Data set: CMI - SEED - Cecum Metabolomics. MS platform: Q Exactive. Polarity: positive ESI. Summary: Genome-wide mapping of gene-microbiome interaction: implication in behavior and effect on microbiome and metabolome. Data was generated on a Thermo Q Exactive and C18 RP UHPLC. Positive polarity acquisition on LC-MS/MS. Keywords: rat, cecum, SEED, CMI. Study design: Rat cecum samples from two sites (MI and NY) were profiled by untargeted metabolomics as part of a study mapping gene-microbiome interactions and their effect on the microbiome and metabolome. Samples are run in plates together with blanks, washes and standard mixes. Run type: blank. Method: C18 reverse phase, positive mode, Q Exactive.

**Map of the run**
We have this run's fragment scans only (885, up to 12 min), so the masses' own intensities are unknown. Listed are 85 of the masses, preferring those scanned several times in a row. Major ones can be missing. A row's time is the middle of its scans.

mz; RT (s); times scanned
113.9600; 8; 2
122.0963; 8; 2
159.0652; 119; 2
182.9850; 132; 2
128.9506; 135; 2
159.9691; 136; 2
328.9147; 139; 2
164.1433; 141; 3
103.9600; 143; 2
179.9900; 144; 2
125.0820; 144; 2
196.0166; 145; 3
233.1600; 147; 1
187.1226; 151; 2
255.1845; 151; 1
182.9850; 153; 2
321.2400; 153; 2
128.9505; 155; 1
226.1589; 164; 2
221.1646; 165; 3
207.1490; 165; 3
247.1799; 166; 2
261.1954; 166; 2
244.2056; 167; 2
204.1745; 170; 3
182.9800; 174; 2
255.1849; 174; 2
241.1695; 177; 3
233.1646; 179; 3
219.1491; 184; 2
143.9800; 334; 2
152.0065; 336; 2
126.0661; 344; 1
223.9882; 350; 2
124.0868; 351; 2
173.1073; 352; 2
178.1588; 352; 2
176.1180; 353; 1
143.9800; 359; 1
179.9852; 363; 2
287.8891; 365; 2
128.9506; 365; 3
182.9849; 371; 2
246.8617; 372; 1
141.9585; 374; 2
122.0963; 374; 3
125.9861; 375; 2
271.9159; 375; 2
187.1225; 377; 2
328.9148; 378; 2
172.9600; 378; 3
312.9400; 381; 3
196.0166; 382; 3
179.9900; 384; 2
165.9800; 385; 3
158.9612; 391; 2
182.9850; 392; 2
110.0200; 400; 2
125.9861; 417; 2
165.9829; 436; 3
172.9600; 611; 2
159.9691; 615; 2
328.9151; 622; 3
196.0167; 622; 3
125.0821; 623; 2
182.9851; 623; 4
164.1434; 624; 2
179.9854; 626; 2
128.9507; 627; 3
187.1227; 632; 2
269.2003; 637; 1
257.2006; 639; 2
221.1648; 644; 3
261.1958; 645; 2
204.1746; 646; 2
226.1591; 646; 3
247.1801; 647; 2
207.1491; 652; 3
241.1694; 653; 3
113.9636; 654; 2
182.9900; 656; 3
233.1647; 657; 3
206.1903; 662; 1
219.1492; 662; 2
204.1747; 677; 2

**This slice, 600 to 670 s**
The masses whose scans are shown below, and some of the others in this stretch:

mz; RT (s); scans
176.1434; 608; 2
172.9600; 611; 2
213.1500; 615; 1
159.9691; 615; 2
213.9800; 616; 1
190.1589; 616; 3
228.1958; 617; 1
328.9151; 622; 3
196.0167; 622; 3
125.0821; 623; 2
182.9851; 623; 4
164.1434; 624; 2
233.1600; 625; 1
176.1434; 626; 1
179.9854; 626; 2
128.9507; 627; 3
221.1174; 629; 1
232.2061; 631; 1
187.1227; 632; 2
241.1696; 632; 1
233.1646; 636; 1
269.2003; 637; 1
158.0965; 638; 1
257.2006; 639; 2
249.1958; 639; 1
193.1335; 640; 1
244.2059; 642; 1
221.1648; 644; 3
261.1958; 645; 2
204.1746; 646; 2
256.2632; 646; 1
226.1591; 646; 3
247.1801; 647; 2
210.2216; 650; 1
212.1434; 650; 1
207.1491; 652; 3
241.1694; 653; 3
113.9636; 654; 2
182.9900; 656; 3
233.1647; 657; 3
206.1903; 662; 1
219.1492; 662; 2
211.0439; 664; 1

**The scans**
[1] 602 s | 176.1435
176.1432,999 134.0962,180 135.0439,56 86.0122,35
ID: The ion is C12H18N+.
Fragment ions:
134.0962 = C9H12N+ (C3H6 lost)
176.1432 = C12H18N+ (precursor)

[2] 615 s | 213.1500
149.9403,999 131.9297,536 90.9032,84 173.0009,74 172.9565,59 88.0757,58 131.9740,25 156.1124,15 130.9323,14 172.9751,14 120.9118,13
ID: Reads as inorganic or metal-containing ion.

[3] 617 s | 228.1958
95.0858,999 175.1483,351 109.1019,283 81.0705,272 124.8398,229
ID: The ion is C13H26NO2+.
Fragment ions:
81.0705 = C6H9+
95.0858 = C7H11+
109.1019 = C8H13+
175.1483 = C13H19+ (2 H2O + NH3 lost)

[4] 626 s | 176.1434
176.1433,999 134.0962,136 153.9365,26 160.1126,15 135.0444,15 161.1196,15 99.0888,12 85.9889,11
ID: The ion is C12H18N+.
Fragment ions:
134.0962 = C9H12N+ (C3H6 lost)
160.1126 = C11H14N+ (CH4 lost)
161.1196 = C11H15N+•
176.1433 = C12H18N+ (precursor)

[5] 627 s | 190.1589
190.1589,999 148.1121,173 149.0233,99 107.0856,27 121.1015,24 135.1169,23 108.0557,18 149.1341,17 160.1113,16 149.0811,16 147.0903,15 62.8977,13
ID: The ion is C13H20N+.
Fragment ions:
107.0856 = C8H11+ (C5H9N lost)
121.1015 = C9H13+ (C4H7N lost)
135.1169 = C10H15+ (C3H5N lost)
148.1121 = C10H14N+ (C3H6 lost)
160.1113 = C11H14N+ (C2H6 lost)
190.1589 = C13H20N+ (precursor)

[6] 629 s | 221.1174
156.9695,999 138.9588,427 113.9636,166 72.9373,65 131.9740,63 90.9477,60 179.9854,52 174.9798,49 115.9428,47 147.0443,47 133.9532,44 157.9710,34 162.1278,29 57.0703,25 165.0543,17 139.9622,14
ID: Ion C13H17O3+, likely [M+H]+ of C13H16O3; structure open. Much of the strong signal is not assigned to this ion.

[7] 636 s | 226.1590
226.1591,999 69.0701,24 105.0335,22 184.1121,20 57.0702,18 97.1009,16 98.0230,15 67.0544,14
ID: Ion formula probably C16H20N+. This scan alone may not settle the call.
Fragment ions:
57.0702 = C4H9+
67.0544 = C5H7+
69.0701 = C5H9+
97.1009 = C7H13+
184.1121 = C13H14N+ (C3H6 lost)
226.1591 = C16H20N+ (precursor)

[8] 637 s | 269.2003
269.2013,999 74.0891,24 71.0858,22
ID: Ion formula probably C18H25N2+. This scan alone may not settle the call.

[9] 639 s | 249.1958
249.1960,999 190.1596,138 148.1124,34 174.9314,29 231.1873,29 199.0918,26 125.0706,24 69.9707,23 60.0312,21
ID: The ion is C15H25N2O+.
Fragment ions:
125.0706 = C6H9N2O+
148.1124 = C10H14N+
190.1596 = C13H20N+ (C2H5NO lost)
249.1960 = C15H25N2O+ (precursor)
Possible structures for C15H24N2O [M+H]+ (probability):
CC(=O)NCCCCCNCCc1ccccc1: 0.22
CC(=O)NC1(C)C2CCC3(C)N=C(C)C1CC3C2: 0.12
Matrine, O=C1CCCC2C3CCCN4CCCC(CN12)C34: 0.04
not listed: 0.62

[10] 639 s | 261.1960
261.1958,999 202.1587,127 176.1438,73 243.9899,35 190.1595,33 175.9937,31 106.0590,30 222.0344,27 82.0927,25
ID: Ion C16H25N2O+, likely [M+H]+ of C16H24N2O; structure open.
Fragment ions:
176.1438 = C12H18N+ (C4H7NO lost)
190.1595 = C13H20N+ (C3H5NO lost)
202.1587 = C14H20N+ (C2H5NO lost)
261.1958 = C16H25N2O+ (precursor)

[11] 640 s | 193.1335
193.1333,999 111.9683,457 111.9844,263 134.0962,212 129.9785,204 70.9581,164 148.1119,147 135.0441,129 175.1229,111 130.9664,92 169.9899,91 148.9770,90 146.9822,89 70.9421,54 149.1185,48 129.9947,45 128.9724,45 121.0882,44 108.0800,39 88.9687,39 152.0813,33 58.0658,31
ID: Losses from the precursor: H2O to 175.1229, CH3NO to 148.1119. No formula scored well. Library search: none.

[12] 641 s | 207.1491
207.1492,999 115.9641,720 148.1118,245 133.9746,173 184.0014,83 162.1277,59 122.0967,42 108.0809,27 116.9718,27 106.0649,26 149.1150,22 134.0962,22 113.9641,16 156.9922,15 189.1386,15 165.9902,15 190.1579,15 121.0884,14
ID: No formula scored well. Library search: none.

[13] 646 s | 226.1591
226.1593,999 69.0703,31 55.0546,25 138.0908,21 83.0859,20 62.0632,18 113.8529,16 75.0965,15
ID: The ion is C16H20N+.
Fragment ions:
55.0546 = C4H7+
69.0703 = C5H9+
83.0859 = C6H11+
226.1593 = C16H20N+ (precursor)

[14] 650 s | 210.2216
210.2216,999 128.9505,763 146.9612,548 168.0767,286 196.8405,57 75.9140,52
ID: Ion formula probably C14H28N+. Another ion of the same compound would help confirm this. Much of the strong signal is not assigned to this ion.

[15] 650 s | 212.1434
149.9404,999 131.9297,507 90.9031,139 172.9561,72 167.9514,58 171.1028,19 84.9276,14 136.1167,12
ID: Reads as inorganic or metal-containing ion.

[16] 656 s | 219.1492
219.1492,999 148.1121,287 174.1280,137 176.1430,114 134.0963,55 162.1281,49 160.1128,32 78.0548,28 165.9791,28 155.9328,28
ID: Ion C13H19N2O+, likely [M+H]+ of C13H18N2O; structure open.
Fragment ions:
134.0963 = C9H12N+ (C4H7NO lost)
148.1121 = C10H14N+ (C3H5NO lost)
160.1128 = C11H14N+ (C2H5NO lost)
162.1281 = C11H16N+ (C2H3NO lost)
174.1280 = C12H16N+ (CH3NO lost)
176.1430 = C12H18N+ (HNCO lost)
219.1492 = C13H19N2O+ (precursor)

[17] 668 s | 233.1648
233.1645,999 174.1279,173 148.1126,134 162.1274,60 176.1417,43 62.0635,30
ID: The ion is C14H21N2O+.
Fragment ions:
148.1126 = C10H14N+ (C4H7NO lost)
162.1274 = C11H16N+ (C3H5NO lost)
174.1279 = C12H16N+ (C2H5NO lost)
233.1645 = C14H21N2O+ (precursor)

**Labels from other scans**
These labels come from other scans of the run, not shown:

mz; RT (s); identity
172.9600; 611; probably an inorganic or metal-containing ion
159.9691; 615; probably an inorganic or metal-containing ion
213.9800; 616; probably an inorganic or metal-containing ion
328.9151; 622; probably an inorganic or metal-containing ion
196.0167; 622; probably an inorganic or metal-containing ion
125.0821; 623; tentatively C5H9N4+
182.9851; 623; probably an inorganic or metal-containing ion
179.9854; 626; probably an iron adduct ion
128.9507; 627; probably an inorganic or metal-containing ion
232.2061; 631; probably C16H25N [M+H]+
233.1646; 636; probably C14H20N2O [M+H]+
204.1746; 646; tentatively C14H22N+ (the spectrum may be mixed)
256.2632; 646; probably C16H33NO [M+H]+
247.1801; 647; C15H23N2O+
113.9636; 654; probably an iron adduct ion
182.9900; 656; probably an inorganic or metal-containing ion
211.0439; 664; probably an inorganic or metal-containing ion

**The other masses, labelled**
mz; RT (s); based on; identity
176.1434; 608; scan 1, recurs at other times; C12H18N+ (perhaps background, or a peak's tail)
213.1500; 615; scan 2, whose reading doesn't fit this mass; unknown
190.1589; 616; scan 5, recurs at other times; C13H20N+ (perhaps background, or a peak's tail)
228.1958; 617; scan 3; C13H26NO2+
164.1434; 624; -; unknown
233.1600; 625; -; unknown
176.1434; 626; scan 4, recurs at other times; C12H18N+ (perhaps background, or a peak's tail)
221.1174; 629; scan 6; probably C13H16O3 [M+H]+ (the spectrum may be mixed)
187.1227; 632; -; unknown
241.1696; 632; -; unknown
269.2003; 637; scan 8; tentatively C18H25N2+
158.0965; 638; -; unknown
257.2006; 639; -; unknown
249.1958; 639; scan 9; C15H25N2O+
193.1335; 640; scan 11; unknown
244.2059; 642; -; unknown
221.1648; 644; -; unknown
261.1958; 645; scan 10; probably C16H24N2O [M+H]+
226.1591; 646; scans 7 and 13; tentatively C16H20N+
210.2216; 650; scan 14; tentatively C14H28N+ (the spectrum may be mixed)
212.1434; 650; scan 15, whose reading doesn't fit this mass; unknown
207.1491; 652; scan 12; unknown
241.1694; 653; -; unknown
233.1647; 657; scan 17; C14H21N2O+
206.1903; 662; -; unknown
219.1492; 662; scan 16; probably C13H18N2O [M+H]+